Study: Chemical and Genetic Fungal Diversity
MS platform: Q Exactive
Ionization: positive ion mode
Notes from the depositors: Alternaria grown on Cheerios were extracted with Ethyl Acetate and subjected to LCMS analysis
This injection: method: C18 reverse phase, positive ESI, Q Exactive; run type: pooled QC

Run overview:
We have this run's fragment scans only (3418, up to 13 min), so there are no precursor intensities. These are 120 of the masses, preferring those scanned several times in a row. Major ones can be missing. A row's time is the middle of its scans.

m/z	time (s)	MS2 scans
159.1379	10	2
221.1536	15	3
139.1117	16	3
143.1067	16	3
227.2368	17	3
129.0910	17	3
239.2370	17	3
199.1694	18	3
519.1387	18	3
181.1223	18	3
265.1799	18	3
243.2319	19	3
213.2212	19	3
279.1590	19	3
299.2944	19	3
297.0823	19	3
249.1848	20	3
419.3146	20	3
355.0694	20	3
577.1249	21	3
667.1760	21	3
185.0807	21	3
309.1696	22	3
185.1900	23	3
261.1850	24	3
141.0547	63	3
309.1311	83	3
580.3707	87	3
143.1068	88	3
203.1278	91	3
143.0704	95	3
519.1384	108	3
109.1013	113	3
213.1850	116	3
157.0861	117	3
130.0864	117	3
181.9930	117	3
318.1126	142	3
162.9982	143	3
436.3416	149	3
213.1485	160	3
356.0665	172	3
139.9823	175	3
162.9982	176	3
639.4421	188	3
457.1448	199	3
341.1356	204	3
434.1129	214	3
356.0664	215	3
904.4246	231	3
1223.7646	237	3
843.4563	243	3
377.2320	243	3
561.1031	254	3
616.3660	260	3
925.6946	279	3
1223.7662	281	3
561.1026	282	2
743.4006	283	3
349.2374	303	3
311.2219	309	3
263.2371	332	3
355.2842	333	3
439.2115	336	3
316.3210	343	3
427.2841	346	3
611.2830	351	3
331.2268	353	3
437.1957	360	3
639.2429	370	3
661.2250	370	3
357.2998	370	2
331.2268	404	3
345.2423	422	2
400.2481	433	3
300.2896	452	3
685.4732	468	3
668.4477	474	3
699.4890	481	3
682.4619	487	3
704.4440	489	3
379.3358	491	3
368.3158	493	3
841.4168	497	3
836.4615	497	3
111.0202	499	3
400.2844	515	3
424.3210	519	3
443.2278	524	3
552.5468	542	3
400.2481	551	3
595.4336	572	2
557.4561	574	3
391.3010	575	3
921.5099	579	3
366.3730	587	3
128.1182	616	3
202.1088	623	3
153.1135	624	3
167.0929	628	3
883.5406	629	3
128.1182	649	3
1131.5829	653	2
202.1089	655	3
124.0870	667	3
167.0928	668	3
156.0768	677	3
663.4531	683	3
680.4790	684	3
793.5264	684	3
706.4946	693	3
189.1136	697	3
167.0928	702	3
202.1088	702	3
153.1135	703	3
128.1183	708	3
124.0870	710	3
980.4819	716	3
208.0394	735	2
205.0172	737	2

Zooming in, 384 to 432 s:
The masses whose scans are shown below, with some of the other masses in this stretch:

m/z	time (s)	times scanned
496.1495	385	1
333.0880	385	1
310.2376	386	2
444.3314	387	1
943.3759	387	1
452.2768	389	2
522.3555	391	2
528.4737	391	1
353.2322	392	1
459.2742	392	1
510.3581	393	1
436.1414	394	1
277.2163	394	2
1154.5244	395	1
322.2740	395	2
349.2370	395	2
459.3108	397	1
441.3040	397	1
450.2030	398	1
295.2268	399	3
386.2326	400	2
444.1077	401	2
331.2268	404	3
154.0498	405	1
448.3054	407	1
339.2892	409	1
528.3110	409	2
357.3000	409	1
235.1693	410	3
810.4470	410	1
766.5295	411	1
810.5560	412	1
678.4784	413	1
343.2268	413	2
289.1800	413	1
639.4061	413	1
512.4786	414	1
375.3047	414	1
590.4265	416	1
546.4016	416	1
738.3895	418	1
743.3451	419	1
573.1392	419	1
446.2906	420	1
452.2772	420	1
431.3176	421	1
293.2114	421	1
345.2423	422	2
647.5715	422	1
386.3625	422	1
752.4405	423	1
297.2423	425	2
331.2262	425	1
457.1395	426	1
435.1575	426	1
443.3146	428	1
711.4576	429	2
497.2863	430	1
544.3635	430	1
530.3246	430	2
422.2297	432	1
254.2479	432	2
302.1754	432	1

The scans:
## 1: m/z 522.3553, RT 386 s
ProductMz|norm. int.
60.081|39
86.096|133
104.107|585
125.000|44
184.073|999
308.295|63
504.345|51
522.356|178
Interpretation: lysophosphatidylcholine; LPC 18:1; C26H52NO7P; [M+H]+.
Fragment ions:
- 86.096 = C5H12N+
- 104.107 = C5H14NO+
- 125.000 = C2H6O4P+
- 184.073 = C5H15NO4P+
- 308.295 = C20H38NO+
- 504.345 = C26H51NO6P+ loss of H2O
- 522.356 = C26H53NO7P+ precursor

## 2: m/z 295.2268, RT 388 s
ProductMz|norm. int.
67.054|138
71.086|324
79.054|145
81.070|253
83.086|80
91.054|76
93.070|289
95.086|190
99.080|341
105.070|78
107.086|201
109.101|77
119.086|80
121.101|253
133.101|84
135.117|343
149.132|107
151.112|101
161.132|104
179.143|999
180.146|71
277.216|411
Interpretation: Ion C18H31O3+, likely [M+H]+ of C18H30O3; structure open.
Fragment ions:
- 67.054 = C5H7+
- 71.086 = C5H11+
- 79.054 = C6H7+
- 81.070 = C6H9+
- 83.086 = C6H11+
- 91.054 = C7H7+
- 93.070 = C7H9+
- 95.086 = C7H11+
- 99.080 = C6H11O+
- 105.070 = C8H9+
- 107.086 = C8H11+
- 109.101 = C8H13+
- 119.086 = C9H11+
- 133.101 = C10H13+
- 135.117 = C10H15+
- 149.132 = C11H17+
- 151.112 = C10H15O+
- 161.132 = C12H17+
- 179.143 = C12H19O+
- 277.216 = C18H29O2+ loss of H2O

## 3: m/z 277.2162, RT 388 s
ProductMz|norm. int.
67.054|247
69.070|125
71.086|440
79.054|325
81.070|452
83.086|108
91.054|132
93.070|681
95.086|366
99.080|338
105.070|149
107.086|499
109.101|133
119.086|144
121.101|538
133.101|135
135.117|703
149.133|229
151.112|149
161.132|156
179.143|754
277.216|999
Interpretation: Composition C18H29O2+; not identified further. Possibly formed in the source.
Fragment ions:
- 67.054 = C5H7+
- 69.070 = C5H9+
- 71.086 = C5H11+
- 79.054 = C6H7+
- 81.070 = C6H9+
- 83.086 = C6H11+
- 91.054 = C7H7+
- 93.070 = C7H9+
- 95.086 = C7H11+
- 99.080 = C6H11O+
- 105.070 = C8H9+
- 107.086 = C8H11+
- 109.101 = C8H13+
- 119.086 = C9H11+
- 133.101 = C10H13+
- 135.117 = C10H15+
- 149.133 = C11H17+
- 151.112 = C10H15O+
- 161.132 = C12H17+
- 179.143 = C12H19O+ loss of C6H10O
- 277.216 = C18H29O2+ precursor

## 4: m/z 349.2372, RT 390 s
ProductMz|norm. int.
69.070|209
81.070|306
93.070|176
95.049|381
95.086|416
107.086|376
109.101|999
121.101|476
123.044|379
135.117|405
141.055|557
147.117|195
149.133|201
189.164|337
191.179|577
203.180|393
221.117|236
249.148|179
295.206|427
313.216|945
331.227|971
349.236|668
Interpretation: Composition C21H33O4+; not identified further. Class: Prenol lipids.
Fragment ions:
- 69.070 = C5H9+
- 81.070 = C6H9+
- 93.070 = C7H9+
- 95.049 = C6H7O+
- 95.086 = C7H11+
- 107.086 = C8H11+
- 109.101 = C8H13+
- 123.044 = C7H7O2+
- 135.117 = C10H15+
- 141.055 = C7H9O3+
- 147.117 = C11H15+
- 149.133 = C11H17+
- 189.164 = C14H21+
- 191.179 = C14H23+
- 203.180 = C15H23+
- 221.117 = C13H17O3+
- 249.148 = C15H21O3+
- 295.206 = C21H27O+ loss of 3 H2O
- 313.216 = C21H29O2+ loss of 2 H2O
- 331.227 = C21H31O3+ loss of H2O
- 349.236 = C21H33O4+ precursor

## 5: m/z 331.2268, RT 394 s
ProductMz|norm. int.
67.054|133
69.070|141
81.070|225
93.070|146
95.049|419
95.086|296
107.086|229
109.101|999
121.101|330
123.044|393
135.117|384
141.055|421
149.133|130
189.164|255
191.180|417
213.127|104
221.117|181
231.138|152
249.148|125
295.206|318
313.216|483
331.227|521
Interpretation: Composition C21H31O3+; not identified further. Class: Prenol lipids.
Fragment ions:
- 67.054 = C5H7+
- 69.070 = C5H9+
- 81.070 = C6H9+
- 93.070 = C7H9+
- 95.049 = C6H7O+
- 95.086 = C7H11+
- 107.086 = C8H11+
- 109.101 = C8H13+
- 123.044 = C7H7O2+
- 135.117 = C10H15+
- 141.055 = C7H9O3+
- 149.133 = C11H17+
- 189.164 = C14H21+
- 191.180 = C14H23+
- 213.127 = C15H17O+
- 221.117 = C13H17O3+
- 231.138 = C15H19O2+
- 249.148 = C15H21O3+ loss of C6H10
- 295.206 = C21H27O+ loss of 2 H2O
- 313.216 = C21H29O2+ loss of H2O
- 331.227 = C21H31O3+ precursor

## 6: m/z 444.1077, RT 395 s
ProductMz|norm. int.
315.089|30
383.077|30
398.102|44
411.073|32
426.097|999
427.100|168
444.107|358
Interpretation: Ion C25H18NO7+, likely [M+H]+ of C25H17NO7; structure open.
Possible structures for C25H17NO7 [M+H]+ (probability):
- COc1ccc2c3c(n(-c4ccc(O)c(C(=O)O)c4)c(=O)c2c1OC)-c1ccccc1C3=O: 35%
- other: 65%
Fragment ions:
- 398.102 = C24H16NO5+ loss of CH2O2
- 426.097 = C25H16NO6+ loss of H2O
- 444.107 = C25H18NO7+ precursor

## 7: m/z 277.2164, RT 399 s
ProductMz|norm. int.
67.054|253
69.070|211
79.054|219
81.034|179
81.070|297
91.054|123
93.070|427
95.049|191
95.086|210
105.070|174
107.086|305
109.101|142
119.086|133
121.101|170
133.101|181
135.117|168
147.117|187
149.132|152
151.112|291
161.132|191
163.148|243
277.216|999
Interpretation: Composition C18H29O2+; not identified further.
Fragment ions:
- 67.054 = C5H7+
- 69.070 = C5H9+
- 79.054 = C6H7+
- 81.034 = C5H5O+
- 81.070 = C6H9+
- 91.054 = C7H7+
- 93.070 = C7H9+
- 95.049 = C6H7O+
- 95.086 = C7H11+
- 105.070 = C8H9+
- 107.086 = C8H11+
- 109.101 = C8H13+
- 119.086 = C9H11+
- 133.101 = C10H13+
- 135.117 = C10H15+
- 147.117 = C11H15+
- 149.132 = C11H17+
- 151.112 = C10H15O+
- 161.132 = C12H17+
- 163.148 = C12H19+
- 277.216 = C18H29O2+ precursor

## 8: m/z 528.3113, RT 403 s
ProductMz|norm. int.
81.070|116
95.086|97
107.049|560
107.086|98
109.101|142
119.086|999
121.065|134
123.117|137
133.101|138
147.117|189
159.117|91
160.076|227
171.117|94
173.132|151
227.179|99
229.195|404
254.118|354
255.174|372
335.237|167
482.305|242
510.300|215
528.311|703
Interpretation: Composition C34H42NO4+; not identified further.
Fragment ions:
- 81.070 = C6H9+
- 95.086 = C7H11+
- 107.049 = C7H7O+
- 107.086 = C8H11+
- 109.101 = C8H13+
- 119.086 = C9H11+
- 121.065 = C8H9O+
- 123.117 = C9H15+
- 133.101 = C10H13+
- 147.117 = C11H15+
- 159.117 = C12H15+
- 160.076 = C10H10NO+
- 171.117 = C13H15+
- 173.132 = C13H17+
- 227.179 = C17H23+
- 229.195 = C17H25+
- 254.118 = C16H16NO2+
- 255.174 = C18H23O+
- 335.237 = C24H31O+
- 482.305 = C33H40NO2+ loss of CH2O2
- 510.300 = C34H40NO3+ loss of H2O
- 528.311 = C34H42NO4+ precursor

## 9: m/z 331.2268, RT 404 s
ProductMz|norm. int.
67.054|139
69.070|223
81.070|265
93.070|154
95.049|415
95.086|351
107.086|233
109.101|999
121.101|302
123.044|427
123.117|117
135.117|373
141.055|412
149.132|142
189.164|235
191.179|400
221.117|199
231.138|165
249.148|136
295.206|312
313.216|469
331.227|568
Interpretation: Composition C21H31O3+; not identified further.
Fragment ions:
- 67.054 = C5H7+
- 69.070 = C5H9+
- 81.070 = C6H9+
- 93.070 = C7H9+
- 95.049 = C6H7O+
- 95.086 = C7H11+
- 107.086 = C8H11+
- 109.101 = C8H13+
- 123.044 = C7H7O2+
- 123.117 = C9H15+
- 135.117 = C10H15+
- 141.055 = C7H9O3+
- 149.132 = C11H17+
- 189.164 = C14H21+
- 191.179 = C14H23+
- 221.117 = C13H17O3+
- 231.138 = C15H19O2+
- 249.148 = C15H21O3+ loss of C6H10
- 295.206 = C21H27O+ loss of 2 H2O
- 313.216 = C21H29O2+ loss of H2O
- 331.227 = C21H31O3+ precursor

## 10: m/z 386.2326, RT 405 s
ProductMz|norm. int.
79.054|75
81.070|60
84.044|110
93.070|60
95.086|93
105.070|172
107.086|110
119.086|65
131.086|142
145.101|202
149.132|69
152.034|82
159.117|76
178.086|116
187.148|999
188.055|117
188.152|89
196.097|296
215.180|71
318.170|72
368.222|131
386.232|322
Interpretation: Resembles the [M+H]+ spectrum of a known compound (CC=CC=CC1C=CC2CC(C)CCC2C1(C)C(=O)c1c(O)[nH]c(C(C)O)c1O, m/z 400.2482); the precursor differs by -CH2. Formula C23H31NO4, [M+H]+. Likely change: one CH2 fewer (demethylated form or lower homolog). The scaffold is a hypothesis.
Fragment ions:
- 79.054 = C6H7+
- 81.070 = C6H9+
- 84.044 = C4H6NO+
- 93.070 = C7H9+
- 95.086 = C7H11+
- 105.070 = C8H9+
- 107.086 = C8H11+
- 119.086 = C9H11+
- 131.086 = C10H11+
- 145.101 = C11H13+
- 149.132 = C11H17+
- 152.034 = C7H6NO3+
- 159.117 = C12H15+
- 178.086 = C10H12NO2+
- 187.148 = C14H19+
- 196.097 = C10H14NO3+
- 318.170 = C18H24NO4+ loss of C5H8
- 368.222 = C23H30NO3+ loss of H2O
- 386.232 = C23H32NO4+ precursor

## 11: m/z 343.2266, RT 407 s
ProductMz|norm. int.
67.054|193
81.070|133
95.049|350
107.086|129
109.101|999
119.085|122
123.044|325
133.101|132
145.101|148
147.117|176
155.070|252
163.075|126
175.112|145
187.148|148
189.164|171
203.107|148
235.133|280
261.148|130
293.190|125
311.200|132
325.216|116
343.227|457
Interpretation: Composition C22H31O3+; not identified further. Class: Prenol lipids.
Fragment ions:
- 67.054 = C5H7+
- 81.070 = C6H9+
- 95.049 = C6H7O+
- 107.086 = C8H11+
- 109.101 = C8H13+
- 119.085 = C9H11+
- 123.044 = C7H7O2+
- 133.101 = C10H13+
- 145.101 = C11H13+
- 147.117 = C11H15+
- 155.070 = C8H11O3+
- 163.075 = C10H11O2+
- 175.112 = C12H15O+
- 187.148 = C14H19+
- 189.164 = C14H21+
- 203.107 = C13H15O2+
- 235.133 = C14H19O3+
- 261.148 = C16H21O3+ loss of C6H10
- 293.190 = C21H25O+
- 311.200 = C21H27O2+ loss of CH4O
- 325.216 = C22H29O2+ loss of H2O
- 343.227 = C22H31O3+ precursor

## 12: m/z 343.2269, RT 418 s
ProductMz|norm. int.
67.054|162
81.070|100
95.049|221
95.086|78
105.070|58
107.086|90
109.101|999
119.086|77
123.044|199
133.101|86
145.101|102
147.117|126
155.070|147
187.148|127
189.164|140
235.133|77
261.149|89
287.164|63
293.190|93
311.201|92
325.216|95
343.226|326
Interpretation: Composition C22H31O3+; not identified further.
Fragment ions:
- 67.054 = C5H7+
- 81.070 = C6H9+
- 95.049 = C6H7O+
- 95.086 = C7H11+
- 105.070 = C8H9+
- 107.086 = C8H11+
- 109.101 = C8H13+
- 119.086 = C9H11+
- 123.044 = C7H7O2+
- 133.101 = C10H13+
- 145.101 = C11H13+
- 147.117 = C11H15+
- 155.070 = C8H11O3+
- 187.148 = C14H19+
- 189.164 = C14H21+
- 235.133 = C14H19O3+
- 261.149 = C16H21O3+ loss of C6H10
- 287.164 = C18H23O3+ loss of C4H8
- 293.190 = C21H25O+
- 311.201 = C21H27O2+ loss of CH4O
- 325.216 = C22H29O2+ loss of H2O
- 343.226 = C22H31O3+ precursor

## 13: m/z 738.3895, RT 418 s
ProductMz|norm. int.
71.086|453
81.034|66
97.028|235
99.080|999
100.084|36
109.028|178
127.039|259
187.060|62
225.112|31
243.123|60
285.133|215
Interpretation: Ion C34H60NO16+, likely [M+NH4]+ of C34H56O16; structure open. Class: Saccharolipids.
Fragment ions:
- 71.086 = C5H11+
- 81.034 = C5H5O+
- 97.028 = C5H5O2+
- 99.080 = C6H11O+
- 109.028 = C6H5O2+
- 127.039 = C6H7O3+
- 187.060 = C8H11O5+
- 243.123 = C12H19O5+
- 285.133 = C14H21O6+

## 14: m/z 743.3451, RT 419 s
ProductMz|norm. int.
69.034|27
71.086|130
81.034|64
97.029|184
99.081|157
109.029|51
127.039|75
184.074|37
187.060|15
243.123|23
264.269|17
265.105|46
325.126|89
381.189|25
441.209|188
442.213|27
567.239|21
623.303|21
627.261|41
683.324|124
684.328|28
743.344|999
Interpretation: Elutes with scan 13, and the two masses fit one molecule, C34H56O16, as [M+NH4]+ there and [M+Na]+ here. The ion is then C34H56NaO16+.
Fragment ions:
- 69.034 = C4H5O+
- 71.086 = C5H11+
- 81.034 = C5H5O+
- 97.029 = C5H5O2+
- 99.081 = C6H11O+
- 109.029 = C6H5O2+
- 127.039 = C6H7O3+
- 187.060 = C8H11O5+
- 243.123 = C12H19O5+
- 265.105 = C12H18NaO5+
- 325.126 = C14H22NaO7+
- 381.189 = C18H30NaO7+
- 441.209 = C20H34NaO9+
- 567.239 = C26H40NaO12+
- 623.303 = C30H48NaO12+
- 627.261 = C28H44NaO14+
- 683.324 = C32H52NaO14+ loss of C2H4O2
- 743.344 = C34H56NaO16+ precursor

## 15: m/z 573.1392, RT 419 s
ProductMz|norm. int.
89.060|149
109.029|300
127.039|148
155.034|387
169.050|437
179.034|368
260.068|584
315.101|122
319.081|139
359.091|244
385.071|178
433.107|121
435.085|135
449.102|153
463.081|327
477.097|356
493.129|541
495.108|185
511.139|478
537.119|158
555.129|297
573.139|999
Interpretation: Composition C31H25O11+; not identified further.
Fragment ions:
- 89.060 = C4H9O2+
- 109.029 = C6H5O2+
- 127.039 = C6H7O3+
- 155.034 = C7H7O4+
- 169.050 = C8H9O4+
- 179.034 = C9H7O4+
- 260.068 = C14H12O5+•
- 315.101 = C21H15O3+
- 319.081 = C16H15O7+
- 359.091 = C22H15O5+
- 385.071 = C23H13O6+
- 433.107 = C28H17O5+
- 435.085 = C27H15O6+
- 449.102 = C28H17O6+
- 463.081 = C28H15O7+
- 477.097 = C29H17O7+
- 493.129 = C30H21O7+ loss of CH4O4
- 495.108 = C29H19O8+ loss of C2H6O3
- 511.139 = C30H23O8+ loss of CH2O3
- 537.119 = C31H21O9+ loss of 2 H2O
- 555.129 = C31H23O10+ loss of H2O
- 573.139 = C31H25O11+ precursor

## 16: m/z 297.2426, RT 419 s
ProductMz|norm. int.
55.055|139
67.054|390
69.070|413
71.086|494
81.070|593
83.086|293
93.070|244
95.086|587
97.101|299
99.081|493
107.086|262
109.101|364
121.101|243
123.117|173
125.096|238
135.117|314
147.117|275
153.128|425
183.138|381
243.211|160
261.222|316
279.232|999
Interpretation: Composition C18H33O3+; not identified further.
Fragment ions:
- 55.055 = C4H7+
- 67.054 = C5H7+
- 69.070 = C5H9+
- 71.086 = C5H11+
- 81.070 = C6H9+
- 83.086 = C6H11+
- 93.070 = C7H9+
- 95.086 = C7H11+
- 97.101 = C7H13+
- 99.081 = C6H11O+
- 107.086 = C8H11+
- 109.101 = C8H13+
- 123.117 = C9H15+
- 125.096 = C8H13O+
- 135.117 = C10H15+
- 147.117 = C11H15+
- 153.128 = C10H17O+
- 183.138 = C11H19O2+
- 243.211 = C18H27+ loss of 3 H2O
- 261.222 = C18H29O+ loss of 2 H2O
- 279.232 = C18H31O2+ loss of H2O

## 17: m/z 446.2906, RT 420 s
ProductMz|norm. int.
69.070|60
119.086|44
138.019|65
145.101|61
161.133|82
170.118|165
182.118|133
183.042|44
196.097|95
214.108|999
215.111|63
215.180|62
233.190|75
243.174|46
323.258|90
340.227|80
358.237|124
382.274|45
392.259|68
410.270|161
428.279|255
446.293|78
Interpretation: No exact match. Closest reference: a known compound, CCC(C)c1c(O)c(C(=O)C2C3C(C)CC(C)CC3C=CC2C2(C)OC2C)c(O)n1C ([M+H]+ 430.2952), shifted by +15.9949 (+O). Ion C26H40NO5+, neutral C26H39NO5. The formula is firmer than the structure.
Fragment ions:
- 69.070 = C5H9+
- 119.086 = C9H11+
- 145.101 = C11H13+
- 161.133 = C12H17+
- 170.118 = C9H16NO2+
- 182.118 = C10H16NO2+
- 196.097 = C10H14NO3+
- 214.108 = C10H16NO4+
- 215.180 = C16H23+
- 233.190 = C16H25O+
- 243.174 = C17H23O+
- 340.227 = C22H30NO2+
- 358.237 = C22H32NO3+ loss of C4H8O2
- 410.270 = C26H36NO3+ loss of 2 H2O
- 428.279 = C26H38NO4+ loss of H2O
- 446.293 = C26H40NO5+ precursor

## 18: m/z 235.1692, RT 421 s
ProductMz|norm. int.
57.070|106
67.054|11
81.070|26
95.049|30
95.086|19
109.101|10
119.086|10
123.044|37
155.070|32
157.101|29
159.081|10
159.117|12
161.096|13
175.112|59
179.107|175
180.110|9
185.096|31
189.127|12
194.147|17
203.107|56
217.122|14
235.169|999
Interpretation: Ion C15H23O2+, likely [M+H]+ of C15H22O2; structure open.
Possible structures for C15H22O2 [M+H]+ (probability):
- 3,5-Di-tert-butylsalicylaldehyde, CC(C)(C)c1cc(C=O)c(O)c(C(C)(C)C)c1: 25%
- 3,5-Ditert-butyl-4-hydroxybenzaldehyde, CC(C)(C)c1cc(C=O)cc(C(C)(C)C)c1O: 11%
- other: 64%
Fragment ions:
- 57.070 = C4H9+
- 67.054 = C5H7+
- 81.070 = C6H9+
- 95.049 = C6H7O+
- 95.086 = C7H11+
- 109.101 = C8H13+
- 119.086 = C9H11+
- 123.044 = C7H7O2+
- 157.101 = C12H13+
- 159.117 = C12H15+ loss of C3H8O2
- 161.096 = C11H13O+ loss of C4H10O
- 175.112 = C12H15O+ loss of C3H8O
- 179.107 = C11H15O2+ loss of C4H8
- 189.127 = C13H17O+ loss of C2H6O
- 235.169 = C15H23O2+ precursor

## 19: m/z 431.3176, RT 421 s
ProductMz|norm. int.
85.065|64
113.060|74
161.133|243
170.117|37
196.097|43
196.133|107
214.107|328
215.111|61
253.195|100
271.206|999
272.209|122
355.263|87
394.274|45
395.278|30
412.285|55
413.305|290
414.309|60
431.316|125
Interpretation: Ion C27H43O4+, likely [M+H]+ of C27H42O4; structure open. Class: Steroids and steroid derivatives.
Fragment ions:
- 85.065 = C5H9O+
- 113.060 = C6H9O2+
- 161.133 = C12H17+
- 253.195 = C19H25+
- 271.206 = C19H27O+
- 355.263 = C24H35O2+ loss of C3H8O2
- 413.305 = C27H41O3+ loss of H2O
- 431.316 = C27H43O4+ precursor

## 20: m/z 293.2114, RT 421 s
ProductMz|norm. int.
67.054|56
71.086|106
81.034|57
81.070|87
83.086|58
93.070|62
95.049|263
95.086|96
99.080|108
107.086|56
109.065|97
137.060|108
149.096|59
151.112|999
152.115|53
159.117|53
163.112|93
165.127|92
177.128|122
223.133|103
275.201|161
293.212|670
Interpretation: Composition C18H29O3+; not identified further.
Fragment ions:
- 67.054 = C5H7+
- 71.086 = C5H11+
- 81.034 = C5H5O+
- 81.070 = C6H9+
- 83.086 = C6H11+
- 93.070 = C7H9+
- 95.049 = C6H7O+
- 95.086 = C7H11+
- 99.080 = C6H11O+
- 107.086 = C8H11+
- 109.065 = C7H9O+
- 137.060 = C8H9O2+
- 149.096 = C10H13O+
- 151.112 = C10H15O+
- 159.117 = C12H15+
- 163.112 = C11H15O+
- 165.127 = C11H17O+
- 177.128 = C12H17O+
- 223.133 = C13H19O3+ loss of C5H10
- 275.201 = C18H27O2+ loss of H2O
- 293.212 = C18H29O3+ precursor

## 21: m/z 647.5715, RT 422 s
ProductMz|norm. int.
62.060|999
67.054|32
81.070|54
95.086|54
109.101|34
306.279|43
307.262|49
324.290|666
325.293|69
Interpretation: Composition C40H75N2O4+; not identified further.
Fragment ions:
- 62.060 = C2H8NO+
- 81.070 = C6H9+
- 95.086 = C7H11+
- 306.279 = C20H36NO+
- 324.290 = C20H38NO2+

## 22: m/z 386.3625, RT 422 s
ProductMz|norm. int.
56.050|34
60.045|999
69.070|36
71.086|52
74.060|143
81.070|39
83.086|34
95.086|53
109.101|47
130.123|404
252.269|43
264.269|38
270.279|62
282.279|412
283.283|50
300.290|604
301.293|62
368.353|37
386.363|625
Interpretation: Composition C23H48NO3+; not identified further.
Fragment ions:
- 60.045 = C2H6NO+
- 71.086 = C5H11+
- 74.060 = C3H8NO+
- 95.086 = C7H11+
- 109.101 = C8H13+
- 130.123 = C7H16NO+
- 252.269 = C17H34N+
- 270.279 = C17H36NO+
- 282.279 = C18H36NO+
- 300.290 = C18H38NO2+ loss of C5H10O
- 386.363 = C23H48NO3+ precursor

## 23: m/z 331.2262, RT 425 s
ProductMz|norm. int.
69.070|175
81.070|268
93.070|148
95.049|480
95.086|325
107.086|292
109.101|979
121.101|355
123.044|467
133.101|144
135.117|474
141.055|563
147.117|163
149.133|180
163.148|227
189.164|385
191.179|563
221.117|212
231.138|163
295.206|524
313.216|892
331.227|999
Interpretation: Composition C21H31O3+; not identified further.
Fragment ions:
- 69.070 = C5H9+
- 81.070 = C6H9+
- 93.070 = C7H9+
- 95.049 = C6H7O+
- 95.086 = C7H11+
- 107.086 = C8H11+
- 109.101 = C8H13+
- 123.044 = C7H7O2+
- 133.101 = C10H13+
- 135.117 = C10H15+
- 141.055 = C7H9O3+
- 147.117 = C11H15+
- 149.133 = C11H17+
- 163.148 = C12H19+
- 189.164 = C14H21+
- 191.179 = C14H23+
- 221.117 = C13H17O3+
- 231.138 = C15H19O2+
- 295.206 = C21H27O+ loss of 2 H2O
- 313.216 = C21H29O2+ loss of H2O
- 331.227 = C21H31O3+ precursor

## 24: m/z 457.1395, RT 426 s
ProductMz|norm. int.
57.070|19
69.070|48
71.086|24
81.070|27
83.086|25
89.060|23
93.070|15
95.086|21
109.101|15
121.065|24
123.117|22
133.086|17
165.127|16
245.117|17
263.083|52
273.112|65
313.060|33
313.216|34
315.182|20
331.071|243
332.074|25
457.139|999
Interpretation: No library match. Candidate ion formulas, none certain: C17H31O10P2+, score 0.14. Low-mass fragments fit 165.127 C11H17O+, 133.086 C6H13O3+, 123.117 C9H15+, 121.065 C8H9O+, 109.101 C8H13+, 95.086 C7H11+, 93.070 C7H9+, 89.060 C4H9O2+, 83.086 C6H11+, 81.070 C6H9+, 71.086 C5H11+, 69.070 C5H9+, 57.070 C4H9+.

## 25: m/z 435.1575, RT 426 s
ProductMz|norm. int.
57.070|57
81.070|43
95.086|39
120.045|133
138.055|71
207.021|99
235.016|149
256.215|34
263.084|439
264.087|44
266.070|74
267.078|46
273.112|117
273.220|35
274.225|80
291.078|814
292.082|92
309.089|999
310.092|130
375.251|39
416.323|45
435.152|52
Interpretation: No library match. No confident formula. Low-mass fragments fit 138.055 C7H8NO2+, 57.070 C4H9+.

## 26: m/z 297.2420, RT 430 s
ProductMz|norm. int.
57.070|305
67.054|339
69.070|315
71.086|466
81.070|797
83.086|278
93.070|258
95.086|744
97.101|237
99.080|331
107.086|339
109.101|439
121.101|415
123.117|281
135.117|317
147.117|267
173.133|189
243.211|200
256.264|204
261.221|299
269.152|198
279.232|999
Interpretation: Composition C18H33O3+; not identified further.
Fragment ions:
- 57.070 = C4H9+
- 67.054 = C5H7+
- 69.070 = C5H9+
- 71.086 = C5H11+
- 81.070 = C6H9+
- 83.086 = C6H11+
- 93.070 = C7H9+
- 95.086 = C7H11+
- 97.101 = C7H13+
- 99.080 = C6H11O+
- 107.086 = C8H11+
- 109.101 = C8H13+
- 123.117 = C9H15+
- 135.117 = C10H15+
- 147.117 = C11H15+
- 243.211 = C18H27+ loss of 3 H2O
- 261.221 = C18H29O+ loss of 2 H2O
- 279.232 = C18H31O2+ loss of H2O

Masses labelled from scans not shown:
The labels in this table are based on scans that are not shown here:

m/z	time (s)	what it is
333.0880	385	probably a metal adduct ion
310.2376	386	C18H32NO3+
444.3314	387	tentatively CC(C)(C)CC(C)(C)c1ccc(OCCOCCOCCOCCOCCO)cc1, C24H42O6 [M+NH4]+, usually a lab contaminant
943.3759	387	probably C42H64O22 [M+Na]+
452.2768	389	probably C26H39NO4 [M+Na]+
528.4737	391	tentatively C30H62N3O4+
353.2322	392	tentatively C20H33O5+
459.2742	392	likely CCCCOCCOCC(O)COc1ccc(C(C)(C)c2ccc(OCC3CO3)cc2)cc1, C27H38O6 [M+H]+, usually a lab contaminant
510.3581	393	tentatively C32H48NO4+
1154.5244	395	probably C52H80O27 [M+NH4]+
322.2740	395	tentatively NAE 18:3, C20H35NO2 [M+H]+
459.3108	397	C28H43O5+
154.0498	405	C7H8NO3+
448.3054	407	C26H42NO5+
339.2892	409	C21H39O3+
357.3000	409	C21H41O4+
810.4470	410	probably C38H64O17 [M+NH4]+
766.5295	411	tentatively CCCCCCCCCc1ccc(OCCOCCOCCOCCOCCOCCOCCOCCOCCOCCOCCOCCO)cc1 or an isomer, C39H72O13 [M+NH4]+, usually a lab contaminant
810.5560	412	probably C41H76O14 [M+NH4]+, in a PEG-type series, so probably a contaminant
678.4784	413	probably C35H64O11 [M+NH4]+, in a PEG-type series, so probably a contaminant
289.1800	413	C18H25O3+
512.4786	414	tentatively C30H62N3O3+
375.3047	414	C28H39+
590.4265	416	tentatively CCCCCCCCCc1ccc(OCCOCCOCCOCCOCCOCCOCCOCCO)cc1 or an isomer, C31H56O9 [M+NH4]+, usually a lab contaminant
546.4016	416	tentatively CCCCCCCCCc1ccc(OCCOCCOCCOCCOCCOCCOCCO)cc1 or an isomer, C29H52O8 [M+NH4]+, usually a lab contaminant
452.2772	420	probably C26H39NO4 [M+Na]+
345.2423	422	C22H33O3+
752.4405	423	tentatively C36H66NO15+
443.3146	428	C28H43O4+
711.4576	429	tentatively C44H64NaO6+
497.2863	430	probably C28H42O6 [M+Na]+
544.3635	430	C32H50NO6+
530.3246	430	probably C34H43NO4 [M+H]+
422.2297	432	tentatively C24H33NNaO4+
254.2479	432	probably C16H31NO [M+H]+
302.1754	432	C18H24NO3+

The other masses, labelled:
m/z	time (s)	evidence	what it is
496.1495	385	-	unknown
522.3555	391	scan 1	LPC 18:1, C26H52NO7P [M+H]+
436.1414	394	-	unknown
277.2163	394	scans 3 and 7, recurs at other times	C18H29O2+ (perhaps background, or a peak's tail)
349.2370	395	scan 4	C21H33O4+
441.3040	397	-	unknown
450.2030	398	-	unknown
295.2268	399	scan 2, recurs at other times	probably C18H30O3 [M+H]+ (perhaps background, or a peak's tail)
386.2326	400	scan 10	probably C23H31NO4 [M+H]+
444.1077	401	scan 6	probably C25H17NO7 [M+H]+
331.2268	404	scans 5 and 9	C21H31O3+
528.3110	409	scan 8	C34H42NO4+
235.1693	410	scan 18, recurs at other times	probably C15H22O2 [M+H]+ (perhaps background, or a peak's tail)
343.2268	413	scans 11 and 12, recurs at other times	C22H31O3+ (perhaps background, or a peak's tail)
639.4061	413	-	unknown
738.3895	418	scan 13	probably C34H56O16 [M+NH4]+
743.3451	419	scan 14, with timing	probably [M+Na]+ of the molecule that gives 738.3895 (C34H56O16)
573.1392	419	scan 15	C31H25O11+
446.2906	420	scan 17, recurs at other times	probably C26H39NO5 [M+H]+ (perhaps background, or a peak's tail)
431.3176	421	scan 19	probably C27H42O4 [M+H]+
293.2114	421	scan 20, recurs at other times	C18H29O3+ (perhaps background, or a peak's tail)
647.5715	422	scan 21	C40H75N2O4+
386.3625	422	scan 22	C23H48NO3+
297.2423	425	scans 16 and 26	C18H33O3+
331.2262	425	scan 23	C21H31O3+
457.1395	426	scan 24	unknown
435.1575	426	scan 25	unknown

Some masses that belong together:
- At 418 s, 2 masses probably come from one molecule, C34H56O16: 738.3895 [M+NH4]+ and 743.3451 [M+Na]+.